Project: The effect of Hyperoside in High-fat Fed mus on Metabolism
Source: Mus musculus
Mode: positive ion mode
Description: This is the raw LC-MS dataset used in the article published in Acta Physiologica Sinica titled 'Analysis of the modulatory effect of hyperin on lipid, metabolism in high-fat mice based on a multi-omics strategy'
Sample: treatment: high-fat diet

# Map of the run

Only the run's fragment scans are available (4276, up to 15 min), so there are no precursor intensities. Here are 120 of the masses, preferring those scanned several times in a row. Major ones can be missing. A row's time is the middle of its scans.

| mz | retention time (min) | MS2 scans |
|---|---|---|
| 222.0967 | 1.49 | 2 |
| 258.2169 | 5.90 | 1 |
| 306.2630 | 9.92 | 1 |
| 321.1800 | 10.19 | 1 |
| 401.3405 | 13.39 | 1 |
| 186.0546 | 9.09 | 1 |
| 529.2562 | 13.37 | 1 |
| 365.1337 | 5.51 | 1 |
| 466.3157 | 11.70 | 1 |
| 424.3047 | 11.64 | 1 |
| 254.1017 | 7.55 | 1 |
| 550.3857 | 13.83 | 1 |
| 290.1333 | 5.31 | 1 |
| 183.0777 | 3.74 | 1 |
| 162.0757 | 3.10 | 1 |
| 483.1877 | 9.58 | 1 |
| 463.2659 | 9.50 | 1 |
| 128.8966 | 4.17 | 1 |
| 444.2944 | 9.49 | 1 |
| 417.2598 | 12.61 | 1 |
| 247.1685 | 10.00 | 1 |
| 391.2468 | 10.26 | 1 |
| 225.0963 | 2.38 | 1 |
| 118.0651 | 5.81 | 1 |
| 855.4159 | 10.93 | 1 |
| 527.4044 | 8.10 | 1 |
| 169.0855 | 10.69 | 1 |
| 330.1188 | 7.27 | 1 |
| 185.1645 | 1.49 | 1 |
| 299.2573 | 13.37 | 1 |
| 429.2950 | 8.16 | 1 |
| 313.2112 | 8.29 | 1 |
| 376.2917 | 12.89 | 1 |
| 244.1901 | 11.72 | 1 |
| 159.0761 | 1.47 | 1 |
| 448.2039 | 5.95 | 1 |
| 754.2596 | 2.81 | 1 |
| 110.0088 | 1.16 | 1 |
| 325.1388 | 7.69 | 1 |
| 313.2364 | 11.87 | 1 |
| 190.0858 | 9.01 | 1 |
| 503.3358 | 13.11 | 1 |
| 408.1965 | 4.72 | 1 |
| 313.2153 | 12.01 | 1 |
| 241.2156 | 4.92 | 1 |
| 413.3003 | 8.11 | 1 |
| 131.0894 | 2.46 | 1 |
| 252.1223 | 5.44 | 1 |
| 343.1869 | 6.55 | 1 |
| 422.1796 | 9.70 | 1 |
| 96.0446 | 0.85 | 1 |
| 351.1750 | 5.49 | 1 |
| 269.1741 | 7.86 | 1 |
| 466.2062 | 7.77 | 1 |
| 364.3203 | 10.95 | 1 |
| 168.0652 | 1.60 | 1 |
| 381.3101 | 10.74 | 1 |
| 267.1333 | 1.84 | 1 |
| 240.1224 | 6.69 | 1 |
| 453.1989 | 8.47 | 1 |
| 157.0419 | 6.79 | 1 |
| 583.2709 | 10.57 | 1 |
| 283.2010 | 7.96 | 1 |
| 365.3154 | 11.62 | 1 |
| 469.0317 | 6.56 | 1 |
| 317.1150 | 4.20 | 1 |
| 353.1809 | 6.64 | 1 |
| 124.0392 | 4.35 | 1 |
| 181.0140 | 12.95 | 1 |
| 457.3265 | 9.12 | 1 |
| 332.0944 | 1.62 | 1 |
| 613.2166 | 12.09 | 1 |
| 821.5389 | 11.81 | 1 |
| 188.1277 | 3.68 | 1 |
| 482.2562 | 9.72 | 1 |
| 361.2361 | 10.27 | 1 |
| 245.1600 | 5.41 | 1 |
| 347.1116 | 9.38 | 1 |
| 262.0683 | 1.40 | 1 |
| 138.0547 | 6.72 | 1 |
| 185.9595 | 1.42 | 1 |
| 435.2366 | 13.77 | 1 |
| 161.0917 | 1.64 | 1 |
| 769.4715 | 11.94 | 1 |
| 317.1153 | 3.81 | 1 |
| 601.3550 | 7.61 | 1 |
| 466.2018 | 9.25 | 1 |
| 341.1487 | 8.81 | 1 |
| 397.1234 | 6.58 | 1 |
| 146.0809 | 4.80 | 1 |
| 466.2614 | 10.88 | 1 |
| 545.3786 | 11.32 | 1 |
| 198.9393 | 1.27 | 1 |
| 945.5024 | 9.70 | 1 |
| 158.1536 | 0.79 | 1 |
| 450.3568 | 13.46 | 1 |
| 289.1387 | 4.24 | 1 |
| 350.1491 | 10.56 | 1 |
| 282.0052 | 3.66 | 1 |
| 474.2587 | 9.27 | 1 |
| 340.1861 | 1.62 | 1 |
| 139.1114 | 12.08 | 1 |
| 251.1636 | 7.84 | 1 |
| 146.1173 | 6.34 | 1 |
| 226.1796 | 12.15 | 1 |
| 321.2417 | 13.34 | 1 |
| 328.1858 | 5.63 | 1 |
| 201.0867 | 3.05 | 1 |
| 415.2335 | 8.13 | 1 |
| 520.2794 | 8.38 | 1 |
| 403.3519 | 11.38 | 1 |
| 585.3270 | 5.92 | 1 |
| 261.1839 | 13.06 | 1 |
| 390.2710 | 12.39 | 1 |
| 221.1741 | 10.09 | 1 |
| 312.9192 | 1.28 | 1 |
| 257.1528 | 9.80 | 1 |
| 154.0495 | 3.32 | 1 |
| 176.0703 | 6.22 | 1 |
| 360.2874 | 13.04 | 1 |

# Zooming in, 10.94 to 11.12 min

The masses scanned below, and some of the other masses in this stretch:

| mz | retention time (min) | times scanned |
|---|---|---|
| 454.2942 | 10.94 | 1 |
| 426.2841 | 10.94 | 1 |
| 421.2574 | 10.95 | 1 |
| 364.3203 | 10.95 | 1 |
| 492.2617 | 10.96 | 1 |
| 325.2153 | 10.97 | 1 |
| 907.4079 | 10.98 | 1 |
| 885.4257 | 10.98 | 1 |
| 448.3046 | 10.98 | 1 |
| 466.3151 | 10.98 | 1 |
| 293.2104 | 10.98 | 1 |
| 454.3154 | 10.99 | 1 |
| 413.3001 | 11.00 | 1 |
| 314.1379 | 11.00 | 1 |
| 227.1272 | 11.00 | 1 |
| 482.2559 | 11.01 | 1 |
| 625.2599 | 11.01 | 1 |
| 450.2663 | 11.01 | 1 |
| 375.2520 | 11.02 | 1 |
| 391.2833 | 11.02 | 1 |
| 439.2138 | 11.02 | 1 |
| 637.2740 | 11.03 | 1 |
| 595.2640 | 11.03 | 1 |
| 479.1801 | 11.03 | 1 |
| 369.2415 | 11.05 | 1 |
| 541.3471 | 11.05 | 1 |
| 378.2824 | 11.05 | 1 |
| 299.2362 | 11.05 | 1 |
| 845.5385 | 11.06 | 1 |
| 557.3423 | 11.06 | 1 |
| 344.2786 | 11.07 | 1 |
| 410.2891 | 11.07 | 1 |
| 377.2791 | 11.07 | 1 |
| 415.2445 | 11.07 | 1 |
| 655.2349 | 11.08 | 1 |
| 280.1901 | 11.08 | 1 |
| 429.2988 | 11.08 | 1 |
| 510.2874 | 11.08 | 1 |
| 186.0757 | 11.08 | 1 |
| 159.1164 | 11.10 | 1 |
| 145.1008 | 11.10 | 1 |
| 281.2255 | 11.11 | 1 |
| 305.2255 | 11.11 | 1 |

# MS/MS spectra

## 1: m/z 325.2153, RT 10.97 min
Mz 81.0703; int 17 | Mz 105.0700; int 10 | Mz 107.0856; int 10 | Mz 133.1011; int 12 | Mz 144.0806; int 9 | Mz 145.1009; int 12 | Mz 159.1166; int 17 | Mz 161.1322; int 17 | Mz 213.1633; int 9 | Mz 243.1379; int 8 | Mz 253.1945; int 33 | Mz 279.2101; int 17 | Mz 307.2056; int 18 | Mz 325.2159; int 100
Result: The ion is C22H29O2+.
Fragment ions: 81.0703 C6H9+; 105.0700 C8H9+; 107.0856 C8H11+; 133.1011 C10H13+; 145.1009 C11H13+; 159.1166 C12H15+; 161.1322 C12H17+; 213.1633 C16H21+; 243.1379 C16H19O2+; 253.1945 C19H25+; 279.2101 C21H27+; 307.2056 C22H27O+; 325.2159 C22H29O2+ precursor

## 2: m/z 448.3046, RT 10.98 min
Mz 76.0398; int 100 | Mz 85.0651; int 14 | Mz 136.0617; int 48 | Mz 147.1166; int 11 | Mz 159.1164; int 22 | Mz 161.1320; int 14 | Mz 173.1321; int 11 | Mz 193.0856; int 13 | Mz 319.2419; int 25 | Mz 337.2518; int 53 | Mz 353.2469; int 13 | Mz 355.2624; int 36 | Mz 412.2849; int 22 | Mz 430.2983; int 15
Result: C26H42NO5+; most likely C26H41NO5 as [M+H]+. No structure assigned. Likely class: Steroids and steroid derivatives.
Structure candidates for C26H41NO5 [M+H]+, most likely first: 7-oxo-glycolithocholate, CC(CCC(=O)NCC(=O)O)C1CCC2C3C(=O)CC4CC(O)CCC4(C)C3CCC12C 18%; CC(CCC(=O)NCC(=O)O)C1CCC2C3CC(=O)C4CC(O)CCC4(C)C3CCC12C (in silico) 3%; other 79%
Fragment ions: 76.0398 C2H6NO2+; 85.0651 C5H9O+; 147.1166 C11H15+; 159.1164 C12H15+; 161.1320 C12H17+; 173.1321 C13H17+; 193.0856 C11H13O3+; 319.2419 C24H31+; 337.2518 C24H33O+; 353.2469 C24H33O2+; 355.2624 C24H35O2+; 412.2849 C26H38NO3+

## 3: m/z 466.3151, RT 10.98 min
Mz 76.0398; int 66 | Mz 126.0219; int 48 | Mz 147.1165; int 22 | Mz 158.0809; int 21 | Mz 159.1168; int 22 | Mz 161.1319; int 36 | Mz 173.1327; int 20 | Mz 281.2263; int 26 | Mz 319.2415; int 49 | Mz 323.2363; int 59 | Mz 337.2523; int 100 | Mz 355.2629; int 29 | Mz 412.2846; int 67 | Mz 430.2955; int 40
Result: Tentatively glycohyocholic acid, CC(CCC(=O)NCC(=O)O)C1CCC2C3C(O)C(O)C4CC(O)CCC4(C)C3CCC12C (C26H43NO6, [M+H]+). Likely class: Steroids and steroid derivatives.
Structure candidates for C26H43NO6 [M+H]+, most likely first: glycohyocholic acid, CC(CCC(=O)NCC(=O)O)C1CCC2C3C(O)C(O)C4CC(O)CCC4(C)C3CCC12C 66%; other 34%
Fragment ions: 76.0398 C2H6NO2+; 147.1165 C11H15+; 158.0809 C7H12NO3+; 159.1168 C12H15+; 161.1319 C12H17+; 173.1327 C13H17+; 319.2415 C24H31+; 323.2363 C23H31O+; 337.2523 C24H33O+; 355.2629 C24H35O2+; 412.2846 C26H38NO3+; 430.2955 C26H40NO4+

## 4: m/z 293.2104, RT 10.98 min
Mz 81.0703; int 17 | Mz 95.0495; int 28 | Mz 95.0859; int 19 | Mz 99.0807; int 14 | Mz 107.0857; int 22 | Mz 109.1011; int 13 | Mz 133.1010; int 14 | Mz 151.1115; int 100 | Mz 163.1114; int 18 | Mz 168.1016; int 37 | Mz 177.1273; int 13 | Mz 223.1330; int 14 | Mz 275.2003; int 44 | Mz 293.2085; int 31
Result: The ion is C18H29O3+.
Fragment ions: 81.0703 C6H9+; 95.0495 C6H7O+; 95.0859 C7H11+; 99.0807 C6H11O+; 107.0857 C8H11+; 109.1011 C8H13+; 133.1010 C10H13+; 151.1115 C10H15O+; 163.1114 C11H15O+; 177.1273 C12H17O+; 223.1330 C13H19O3+; 275.2003 C18H27O2+; 293.2085 C18H29O3+ precursor

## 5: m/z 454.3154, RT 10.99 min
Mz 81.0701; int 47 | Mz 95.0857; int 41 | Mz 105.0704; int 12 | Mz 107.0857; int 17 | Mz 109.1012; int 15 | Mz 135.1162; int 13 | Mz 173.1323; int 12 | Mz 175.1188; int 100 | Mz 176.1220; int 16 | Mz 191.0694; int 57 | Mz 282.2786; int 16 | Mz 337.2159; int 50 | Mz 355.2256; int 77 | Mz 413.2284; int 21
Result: Tentative composition C25H44NO6+.
Fragment ions: 81.0701 C6H9+; 95.0857 C7H11+; 105.0704 C8H9+; 107.0857 C8H11+; 109.1012 C8H13+; 135.1162 C10H15+; 173.1323 C13H17+; 191.0694 C11H11O3+; 282.2786 C18H36NO+; 337.2159 C23H29O2+; 355.2256 C23H31O3+

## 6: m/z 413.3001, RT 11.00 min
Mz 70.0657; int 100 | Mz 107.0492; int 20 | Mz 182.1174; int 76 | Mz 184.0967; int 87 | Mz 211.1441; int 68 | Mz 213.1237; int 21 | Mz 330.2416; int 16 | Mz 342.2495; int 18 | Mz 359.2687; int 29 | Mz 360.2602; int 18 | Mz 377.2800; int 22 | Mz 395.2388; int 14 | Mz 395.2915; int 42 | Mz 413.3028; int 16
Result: Tentative composition C22H41N2O5+.
Fragment ions: 70.0657 C4H8N+; 107.0492 C7H7O+; 182.1174 C10H16NO2+; 184.0967 C9H14NO3+; 211.1441 C11H19N2O2+; 213.1237 C10H17N2O3+; 359.2687 C22H35N2O2+; 377.2800 C22H37N2O3+; 395.2915 C22H39N2O4+; 413.3028 C22H41N2O5+ precursor

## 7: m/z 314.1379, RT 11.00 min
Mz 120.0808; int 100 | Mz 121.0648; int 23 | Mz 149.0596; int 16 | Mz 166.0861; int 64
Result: The ion is C18H20NO4+. Likely class: Carboxylic acids and derivatives.
Fragment ions: 120.0808 C8H10N+; 121.0648 C8H9O+; 149.0596 C9H9O2+; 166.0861 C9H12NO2+

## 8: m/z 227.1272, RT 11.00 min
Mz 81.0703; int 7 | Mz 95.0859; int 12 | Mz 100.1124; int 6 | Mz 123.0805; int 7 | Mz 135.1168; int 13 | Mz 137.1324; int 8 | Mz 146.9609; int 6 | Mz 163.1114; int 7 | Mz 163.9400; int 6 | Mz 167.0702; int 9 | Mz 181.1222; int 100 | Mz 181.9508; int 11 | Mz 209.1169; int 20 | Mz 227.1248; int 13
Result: C12H19O4+; most likely C12H18O4 as [M+H]+. No structure assigned.
Fragment ions: 81.0703 C6H9+; 95.0859 C7H11+; 123.0805 C8H11O+; 135.1168 C10H15+; 137.1324 C10H17+; 163.1114 C11H15O+; 167.0702 C9H11O3+; 181.1222 C11H17O2+; 209.1169 C12H17O3+

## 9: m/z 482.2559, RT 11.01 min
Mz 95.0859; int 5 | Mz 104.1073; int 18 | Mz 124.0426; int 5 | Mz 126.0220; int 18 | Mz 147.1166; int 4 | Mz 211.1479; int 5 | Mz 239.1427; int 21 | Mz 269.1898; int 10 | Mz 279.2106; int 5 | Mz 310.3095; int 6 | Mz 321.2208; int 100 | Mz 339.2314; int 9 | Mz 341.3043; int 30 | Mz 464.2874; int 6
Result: Ranked ion formulas (unconfirmed): C25H40NO6S+, score 0.65. Assuming C25H40NO6S+: peaks explained: 339.2314 C23H31O2+, 321.2208 C23H29O+, 279.2106 C21H27+, 269.1898 C19H25O+, 239.1427 C17H19O+, 211.1479 C16H19+, 147.1166 C11H15+, 126.0220 C2H8NO3S+, 124.0426 C3H10NO2S+, 104.1073 C5H14NO+, 95.0859 C7H11+. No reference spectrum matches.

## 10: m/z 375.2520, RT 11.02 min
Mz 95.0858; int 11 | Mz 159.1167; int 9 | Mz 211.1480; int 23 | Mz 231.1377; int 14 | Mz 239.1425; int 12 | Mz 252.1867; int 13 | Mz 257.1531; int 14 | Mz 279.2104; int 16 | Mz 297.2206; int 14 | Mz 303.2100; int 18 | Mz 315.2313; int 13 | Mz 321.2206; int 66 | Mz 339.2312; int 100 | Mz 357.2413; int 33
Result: Level 3: related to the [M+H-2H2O]+ ion of 3alpha,6beta,7beta,12alpha-Tetrahydroxy-5beta-cholan-24-oic Acid, CC(CCC(=O)O)C1CCC2C3C(O)C(O)C4CC(O)CCC4(C)C3CC(O)C12C, with -CH2 (-14.0157 Da). Ion formula C23H35O4+. The link is tentative.
Fragment ions: 95.0858 C7H11+; 159.1167 C12H15+; 211.1480 C16H19+; 231.1377 C15H19O2+; 252.1867 C19H24+•; 303.2100 C23H27+; 321.2206 C23H29O+; 339.2312 C23H31O2+; 357.2413 C23H33O3+

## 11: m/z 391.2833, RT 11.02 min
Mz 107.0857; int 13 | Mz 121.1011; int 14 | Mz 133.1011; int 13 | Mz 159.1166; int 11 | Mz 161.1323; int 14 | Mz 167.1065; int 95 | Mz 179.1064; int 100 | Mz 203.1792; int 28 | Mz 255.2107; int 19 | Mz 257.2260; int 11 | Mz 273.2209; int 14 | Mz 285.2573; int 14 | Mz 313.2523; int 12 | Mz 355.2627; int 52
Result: The ion is C24H39O4+. Likely class: Steroids and steroid derivatives.
Fragment ions: 107.0857 C8H11+; 121.1011 C9H13+; 133.1011 C10H13+; 159.1166 C12H15+; 161.1323 C12H17+; 167.1065 C10H15O2+; 179.1064 C11H15O2+; 203.1792 C15H23+; 255.2107 C19H27+; 257.2260 C19H29+; 273.2209 C19H29O+; 285.2573 C21H33+; 313.2523 C22H33O+; 355.2627 C24H35O2+

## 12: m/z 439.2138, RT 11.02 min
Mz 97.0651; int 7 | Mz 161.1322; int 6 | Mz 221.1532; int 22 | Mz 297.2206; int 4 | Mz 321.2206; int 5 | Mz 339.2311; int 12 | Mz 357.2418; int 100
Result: Tentative composition C23H35O6S+.
Fragment ions: 97.0651 C6H9O+; 161.1322 C12H17+; 221.1532 C14H21O2+; 297.2206 C21H29O+; 339.2311 C23H31O2+; 357.2418 C23H33O3+

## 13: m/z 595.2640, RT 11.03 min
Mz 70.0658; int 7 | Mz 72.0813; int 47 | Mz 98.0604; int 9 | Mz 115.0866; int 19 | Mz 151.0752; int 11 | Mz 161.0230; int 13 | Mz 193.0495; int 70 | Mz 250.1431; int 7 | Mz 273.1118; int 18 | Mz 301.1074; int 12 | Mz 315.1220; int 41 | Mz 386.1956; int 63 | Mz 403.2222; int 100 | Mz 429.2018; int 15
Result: Tentative composition C32H39N2O9+.
Fragment ions: 70.0658 C4H8N+; 72.0813 C4H10N+; 98.0604 C5H8NO+; 115.0866 C5H11N2O+; 151.0752 C9H11O2+; 161.0230 C9H5O3+; 193.0495 C10H9O4+; 250.1431 C14H20NO3+; 273.1118 C16H17O4+; 301.1074 C17H17O5+; 315.1220 C18H19O5+; 386.1956 C22H28NO5+; 403.2222 C22H31N2O5+; 429.2018 C23H29N2O6+

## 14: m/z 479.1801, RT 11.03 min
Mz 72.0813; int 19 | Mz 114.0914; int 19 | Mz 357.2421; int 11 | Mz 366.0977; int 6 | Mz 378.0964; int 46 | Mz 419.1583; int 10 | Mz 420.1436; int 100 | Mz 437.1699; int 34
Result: Losses from the precursor: C2H2O to 437.1699. Ranked ion formulas (unconfirmed): C26H27N2O7+, score 0.57. The first would be C26H26N2O7 as [M+H]+. Assuming C26H27N2O7+: assigned product ions: 437.1699 C24H25N2O6+, 420.1436 C24H22NO6+, 378.0964 C21H16NO6+, 366.0977 C20H16NO6+, 114.0914 C6H12NO+, 72.0813 C4H10N+. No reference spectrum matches.

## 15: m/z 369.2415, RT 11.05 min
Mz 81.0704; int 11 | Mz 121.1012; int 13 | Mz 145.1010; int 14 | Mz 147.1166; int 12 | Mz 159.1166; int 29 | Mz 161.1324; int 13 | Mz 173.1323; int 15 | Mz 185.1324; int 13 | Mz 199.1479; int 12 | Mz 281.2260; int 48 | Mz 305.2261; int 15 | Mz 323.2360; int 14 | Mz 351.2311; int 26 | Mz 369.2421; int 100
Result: The ion is C24H33O3+. Likely class: Steroids and steroid derivatives.
Fragment ions: 81.0704 C6H9+; 121.1012 C9H13+; 145.1010 C11H13+; 147.1166 C11H15+; 159.1166 C12H15+; 161.1324 C12H17+; 173.1323 C13H17+; 185.1324 C14H17+; 199.1479 C15H19+; 281.2260 C21H29+; 305.2261 C23H29+; 323.2360 C23H31O+; 351.2311 C24H31O2+; 369.2421 C24H33O3+ precursor

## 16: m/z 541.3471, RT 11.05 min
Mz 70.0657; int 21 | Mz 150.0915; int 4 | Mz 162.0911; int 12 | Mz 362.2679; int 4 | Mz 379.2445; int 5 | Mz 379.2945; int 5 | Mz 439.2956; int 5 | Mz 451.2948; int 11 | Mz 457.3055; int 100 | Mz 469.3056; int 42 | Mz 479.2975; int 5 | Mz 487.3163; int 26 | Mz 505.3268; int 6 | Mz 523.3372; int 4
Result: Tentative composition C28H49N2O8+.
Fragment ions: 70.0657 C4H8N+; 150.0915 C9H12NO+; 162.0911 C10H12NO+; 362.2679 C22H36NO3+; 379.2445 C17H35N2O7+; 379.2945 C22H39N2O3+; 439.2956 C27H39N2O3+; 451.2948 C28H39N2O3+; 457.3055 C27H41N2O4+; 469.3056 C28H41N2O4+; 487.3163 C28H43N2O5+; 505.3268 C28H45N2O6+; 523.3372 C28H47N2O7+

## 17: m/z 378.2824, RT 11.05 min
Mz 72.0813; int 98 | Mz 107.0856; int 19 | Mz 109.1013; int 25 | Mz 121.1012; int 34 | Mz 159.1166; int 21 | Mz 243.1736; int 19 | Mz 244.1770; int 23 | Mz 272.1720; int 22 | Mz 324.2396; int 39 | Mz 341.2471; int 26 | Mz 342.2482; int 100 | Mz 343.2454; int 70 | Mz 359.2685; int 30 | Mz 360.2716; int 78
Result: The ion is C22H37N2O3+. The selected precursor is its M+1 isotope peak.

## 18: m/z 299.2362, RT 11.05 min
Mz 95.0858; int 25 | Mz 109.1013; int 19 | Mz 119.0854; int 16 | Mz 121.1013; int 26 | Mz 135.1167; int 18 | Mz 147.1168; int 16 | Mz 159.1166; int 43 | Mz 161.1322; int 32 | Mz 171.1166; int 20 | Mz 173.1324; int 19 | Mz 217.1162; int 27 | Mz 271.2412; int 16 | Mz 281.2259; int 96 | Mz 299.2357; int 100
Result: The ion is C21H31O+. Likely class: Steroids and steroid derivatives.
Fragment ions: 95.0858 C7H11+; 109.1013 C8H13+; 119.0854 C9H11+; 121.1013 C9H13+; 135.1167 C10H15+; 147.1168 C11H15+; 159.1166 C12H15+; 161.1322 C12H17+; 171.1166 C13H15+; 173.1324 C13H17+; 271.2412 C20H31+; 281.2259 C21H29+; 299.2357 C21H31O+ precursor

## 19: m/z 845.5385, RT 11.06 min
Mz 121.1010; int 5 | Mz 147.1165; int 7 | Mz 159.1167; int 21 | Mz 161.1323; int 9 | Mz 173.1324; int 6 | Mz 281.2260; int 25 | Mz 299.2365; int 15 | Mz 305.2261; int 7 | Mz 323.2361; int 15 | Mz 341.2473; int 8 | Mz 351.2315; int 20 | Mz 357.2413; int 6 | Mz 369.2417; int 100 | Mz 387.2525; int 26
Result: Tentative composition C48H77O12+.
Fragment ions: 121.1010 C9H13+; 147.1165 C11H15+; 159.1167 C12H15+; 161.1323 C12H17+; 173.1324 C13H17+; 281.2260 C21H29+; 299.2365 C21H31O+; 305.2261 C23H29+; 323.2361 C23H31O+; 341.2473 C23H33O2+; 351.2315 C24H31O2+; 357.2413 C23H33O3+; 369.2417 C24H33O3+; 387.2525 C24H35O4+

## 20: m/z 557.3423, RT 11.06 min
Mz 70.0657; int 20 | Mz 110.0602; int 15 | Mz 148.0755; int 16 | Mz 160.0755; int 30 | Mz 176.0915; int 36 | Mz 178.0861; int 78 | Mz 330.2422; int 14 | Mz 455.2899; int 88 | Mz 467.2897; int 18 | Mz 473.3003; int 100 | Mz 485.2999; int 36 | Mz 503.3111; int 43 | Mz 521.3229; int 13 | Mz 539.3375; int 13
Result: The ion is C28H49N2O9+.
Fragment ions: 70.0657 C4H8N+; 110.0602 C6H8NO+; 148.0755 C9H10NO+; 160.0755 C10H10NO+; 176.0915 C7H14NO4+; 178.0861 C10H12NO2+; 330.2422 C21H32NO2+; 455.2899 C27H39N2O4+; 467.2897 C28H39N2O4+; 473.3003 C27H41N2O5+; 485.2999 C28H41N2O5+; 503.3111 C28H43N2O6+; 521.3229 C28H45N2O7+

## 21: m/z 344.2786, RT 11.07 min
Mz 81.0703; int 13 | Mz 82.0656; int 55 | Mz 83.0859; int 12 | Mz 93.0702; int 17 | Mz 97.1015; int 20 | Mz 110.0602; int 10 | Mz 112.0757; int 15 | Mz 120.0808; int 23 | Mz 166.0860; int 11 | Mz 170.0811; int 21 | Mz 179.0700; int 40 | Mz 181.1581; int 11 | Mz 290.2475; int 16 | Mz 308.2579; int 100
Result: The ion is C19H38NO4+.
Fragment ions: 81.0703 C6H9+; 82.0656 C5H8N+; 83.0859 C6H11+; 93.0702 C7H9+; 97.1015 C7H13+; 110.0602 C6H8NO+; 112.0757 C6H10NO+; 120.0808 C8H10N+; 166.0860 C9H12NO2+; 170.0811 C8H12NO3+; 181.1581 C12H21O+; 290.2475 C19H32NO+; 308.2579 C19H34NO2+

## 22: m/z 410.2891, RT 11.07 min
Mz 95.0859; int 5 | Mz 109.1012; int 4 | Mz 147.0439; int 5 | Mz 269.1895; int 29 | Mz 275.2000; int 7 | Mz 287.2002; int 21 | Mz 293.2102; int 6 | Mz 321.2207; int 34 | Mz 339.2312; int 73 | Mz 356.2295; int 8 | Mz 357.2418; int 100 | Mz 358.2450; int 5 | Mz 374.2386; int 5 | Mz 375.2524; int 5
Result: C23H40NO5+; most likely C23H36O5 as [M+NH4]+. No structure assigned. Likely class: Steroids and steroid derivatives.
Structure candidates for C23H36O5 [M+NH4]+, most likely first: CC(CC(=O)O)C1CCC2C3C(O)CC4CC(=O)CCC4(C)C3CC(O)C12C 19%; CC12CCC(=O)CC1CC(O)C1C2CC(O)C2(C)C(CCCC(=O)O)CCC12 7%; CC(CCC(=O)O)C1CCC2C3C(O)CC4CC(O)CCC4(C)C3CC3OC312 6%; 20,22-dihydrodigoxigenin, CC12CCC(O)CC1CCC1C2CC(O)C2(C)C(C3COC(=O)C3)CCC12O 4%; other 64%
Fragment ions: 95.0859 C7H11+; 109.1012 C8H13+; 147.0439 C9H7O2+; 275.2000 C18H27O2+; 293.2102 C18H29O3+; 321.2207 C23H29O+; 339.2312 C23H31O2+; 357.2418 C23H33O3+; 375.2524 C23H35O4+

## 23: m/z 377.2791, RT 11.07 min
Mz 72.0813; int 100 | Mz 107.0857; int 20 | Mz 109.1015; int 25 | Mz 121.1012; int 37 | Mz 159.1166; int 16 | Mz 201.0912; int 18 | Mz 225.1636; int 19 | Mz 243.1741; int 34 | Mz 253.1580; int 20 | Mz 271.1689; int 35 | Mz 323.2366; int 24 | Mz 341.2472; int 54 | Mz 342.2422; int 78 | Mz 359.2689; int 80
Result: C22H37N2O3+; most likely C22H36N2O3 as [M+H]+. No structure assigned.
Fragment ions: 72.0813 C4H10N+; 107.0857 C8H11+; 109.1015 C8H13+; 121.1012 C9H13+; 159.1166 C12H15+; 201.0912 C13H13O2+; 243.1741 C17H23O+; 342.2422 C22H32NO2+; 359.2689 C22H35N2O2+

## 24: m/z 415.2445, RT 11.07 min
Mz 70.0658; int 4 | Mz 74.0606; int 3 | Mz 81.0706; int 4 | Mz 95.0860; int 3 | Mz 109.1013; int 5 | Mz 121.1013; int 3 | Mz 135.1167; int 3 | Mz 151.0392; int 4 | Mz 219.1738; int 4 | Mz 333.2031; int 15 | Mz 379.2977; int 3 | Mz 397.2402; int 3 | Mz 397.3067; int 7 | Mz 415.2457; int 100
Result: Comes out with scan 22, and the two masses fit one molecule, C23H36O5, as [M+NH4]+ there and [M+Na]+ here. Without that clue: Small ions: 135.1167 C10H15+, 121.1013 C9H13+, 109.1013 C8H13+, 95.0860 C7H11+. Formula: undetermined. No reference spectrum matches.

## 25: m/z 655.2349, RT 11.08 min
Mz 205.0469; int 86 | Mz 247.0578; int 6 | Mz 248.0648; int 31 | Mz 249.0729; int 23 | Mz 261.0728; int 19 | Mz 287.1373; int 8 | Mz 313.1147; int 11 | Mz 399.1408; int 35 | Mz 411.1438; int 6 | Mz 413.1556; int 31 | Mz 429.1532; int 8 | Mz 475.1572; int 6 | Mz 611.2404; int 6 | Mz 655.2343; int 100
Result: Tentative composition C32H40NaO13+.
Fragment ions: 205.0469 C9H10NaO4+; 247.0578 C11H12NaO5+; 248.0648 C11H13NaO5+•; 249.0729 C11H14NaO5+; 261.0728 C12H14NaO5+; 399.1408 C20H24NaO7+; 411.1438 C23H23O7+; 475.1572 C22H28NaO10+; 655.2343 C32H40NaO13+ precursor

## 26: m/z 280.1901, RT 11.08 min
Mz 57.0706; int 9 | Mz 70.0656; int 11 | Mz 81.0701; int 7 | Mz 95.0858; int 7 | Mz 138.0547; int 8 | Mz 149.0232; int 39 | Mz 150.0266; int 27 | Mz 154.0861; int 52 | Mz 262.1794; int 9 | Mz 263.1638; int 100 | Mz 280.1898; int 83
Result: The ion is C16H26NO3+.
Fragment ions: 57.0706 C4H9+; 70.0656 C4H8N+; 81.0701 C6H9+; 95.0858 C7H11+; 138.0547 C7H8NO2+; 149.0232 C8H5O3+; 154.0861 C8H12NO2+; 262.1794 C16H24NO2+; 263.1638 C16H23O3+; 280.1898 C16H26NO3+ precursor

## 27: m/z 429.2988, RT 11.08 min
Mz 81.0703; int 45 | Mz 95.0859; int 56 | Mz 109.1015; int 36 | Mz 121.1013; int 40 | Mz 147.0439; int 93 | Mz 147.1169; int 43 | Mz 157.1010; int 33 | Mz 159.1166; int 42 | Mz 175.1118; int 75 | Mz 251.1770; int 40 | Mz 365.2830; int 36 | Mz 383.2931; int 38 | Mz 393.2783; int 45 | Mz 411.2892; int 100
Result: Losses from the precursor: H2O to 411.2892, 2 H2O to 393.2783, CH2O2 to 383.2931, CH2O2 + H2O to 365.2830. Small ions: 159.1166 C12H15+, 157.1010 C12H13+, 147.1169 C11H15+, 121.1013 C9H13+, 109.1015 C8H13+, 95.0859 C7H11+, 81.0703 C6H9+. Formula: undetermined. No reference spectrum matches.

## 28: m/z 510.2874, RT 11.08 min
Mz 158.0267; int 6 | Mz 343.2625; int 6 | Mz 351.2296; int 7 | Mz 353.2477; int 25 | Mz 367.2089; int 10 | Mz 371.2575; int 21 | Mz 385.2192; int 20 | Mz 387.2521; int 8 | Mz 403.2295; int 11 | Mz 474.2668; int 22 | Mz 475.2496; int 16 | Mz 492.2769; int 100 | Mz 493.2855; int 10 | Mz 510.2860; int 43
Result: Tentative composition C27H44NO6S+. This spectrum alone may not be enough to confirm it.
Fragment ions: 158.0267 C6H8NO2S+; 343.2625 C23H35O2+; 353.2477 C24H33O2+; 367.2089 C24H31OS+; 371.2575 C24H35O3+; 385.2192 C24H33O2S+; 387.2521 C24H35O4+; 403.2295 C24H35O3S+; 474.2668 C27H40NO4S+; 492.2769 C27H42NO5S+; 493.2855 C27H43NO5S+•; 510.2860 C27H44NO6S+ precursor

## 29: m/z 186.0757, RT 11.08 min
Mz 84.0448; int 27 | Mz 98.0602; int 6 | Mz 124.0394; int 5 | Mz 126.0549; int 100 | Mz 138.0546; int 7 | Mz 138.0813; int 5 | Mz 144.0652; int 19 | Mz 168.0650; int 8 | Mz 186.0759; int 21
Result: The ion is C8H12NO4+.
Structure candidates, most likely first: CC(=O)NC1C2OCC(O2)C(O)C1O as [M+H-H2O]+ 6%; N-acetylglucosamine, CC(=O)NC1C(O)OC(CO)C(O)C1O as [M+H-2H2O]+ 5%; CC(=O)NC1=CC(O)C(CO)OC1O as [M+H-H2O]+ 3%; other 86%
Fragment ions: 84.0448 C4H6NO+; 98.0602 C5H8NO+; 124.0394 C6H6NO2+; 126.0549 C6H8NO2+; 138.0546 C7H8NO2+; 144.0652 C6H10NO3+; 168.0650 C8H10NO3+; 186.0759 C8H12NO4+ precursor

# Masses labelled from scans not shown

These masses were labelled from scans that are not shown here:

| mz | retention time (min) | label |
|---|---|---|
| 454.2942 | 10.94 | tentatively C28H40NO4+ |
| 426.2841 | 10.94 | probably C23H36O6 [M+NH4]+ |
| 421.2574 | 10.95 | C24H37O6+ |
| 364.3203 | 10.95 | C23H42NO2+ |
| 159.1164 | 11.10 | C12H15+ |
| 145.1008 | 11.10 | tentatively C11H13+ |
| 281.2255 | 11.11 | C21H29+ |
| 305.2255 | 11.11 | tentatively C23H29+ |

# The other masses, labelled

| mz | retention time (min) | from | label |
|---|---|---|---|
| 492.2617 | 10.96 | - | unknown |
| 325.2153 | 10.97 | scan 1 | C22H29O2+ |
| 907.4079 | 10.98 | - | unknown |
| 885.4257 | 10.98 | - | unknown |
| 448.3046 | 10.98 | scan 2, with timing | probably [M+H-H2O]+ of the molecule that gives 466.3151 (tentatively glycohyocholic acid) |
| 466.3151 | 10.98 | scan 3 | tentatively glycohyocholic acid, C26H43NO6 [M+H]+ |
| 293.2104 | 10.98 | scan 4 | C18H29O3+ |
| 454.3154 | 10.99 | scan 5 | tentatively C25H44NO6+ |
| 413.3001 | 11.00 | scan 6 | tentatively C22H41N2O5+ |
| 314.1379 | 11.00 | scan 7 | C18H20NO4+ |
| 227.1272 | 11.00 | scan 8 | probably C12H18O4 [M+H]+ |
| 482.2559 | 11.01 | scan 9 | unknown |
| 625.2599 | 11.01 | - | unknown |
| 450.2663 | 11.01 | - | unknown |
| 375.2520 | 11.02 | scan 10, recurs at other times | C23H35O4+ (perhaps background, or a peak's tail) |
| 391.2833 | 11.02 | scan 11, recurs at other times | C24H39O4+ (perhaps background, or a peak's tail) |
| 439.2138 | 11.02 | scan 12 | tentatively C23H35O6S+ |
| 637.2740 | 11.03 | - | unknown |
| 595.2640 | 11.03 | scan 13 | tentatively C32H39N2O9+ |
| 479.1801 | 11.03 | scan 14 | unknown |
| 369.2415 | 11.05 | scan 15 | C24H33O3+ |
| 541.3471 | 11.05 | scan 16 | tentatively C28H49N2O8+ |
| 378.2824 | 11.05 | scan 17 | perhaps an isotope peak of C22H37N2O3+ |
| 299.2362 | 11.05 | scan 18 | C21H31O+ |
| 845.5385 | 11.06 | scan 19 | tentatively C48H77O12+ |
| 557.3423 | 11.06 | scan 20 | C28H49N2O9+ |
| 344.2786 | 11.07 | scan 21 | C19H38NO4+ |
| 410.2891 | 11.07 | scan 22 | probably C23H36O5 [M+NH4]+ |
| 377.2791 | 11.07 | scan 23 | probably C22H36N2O3 [M+H]+ |
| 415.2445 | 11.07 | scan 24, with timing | probably [M+Na]+ of the molecule that gives 410.2891 (C23H36O5) |
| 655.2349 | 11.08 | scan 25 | tentatively C32H40NaO13+ |
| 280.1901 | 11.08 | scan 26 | C16H26NO3+ |
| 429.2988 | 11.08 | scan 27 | unknown |
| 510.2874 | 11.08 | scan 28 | tentatively C27H44NO6S+ |
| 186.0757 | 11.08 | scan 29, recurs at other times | C8H12NO4+ (perhaps background, or a peak's tail) |

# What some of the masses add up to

- At 10.98 min, 2 masses probably come from one molecule, tentatively glycohyocholic acid (C26H43NO6): 466.3151 [M+H]+ and 448.3046 [M+H-H2O]+.
- At 11.07 min, 2 masses probably come from one molecule, C23H36O5: 410.2891 [M+NH4]+ and 415.2445 [M+Na]+.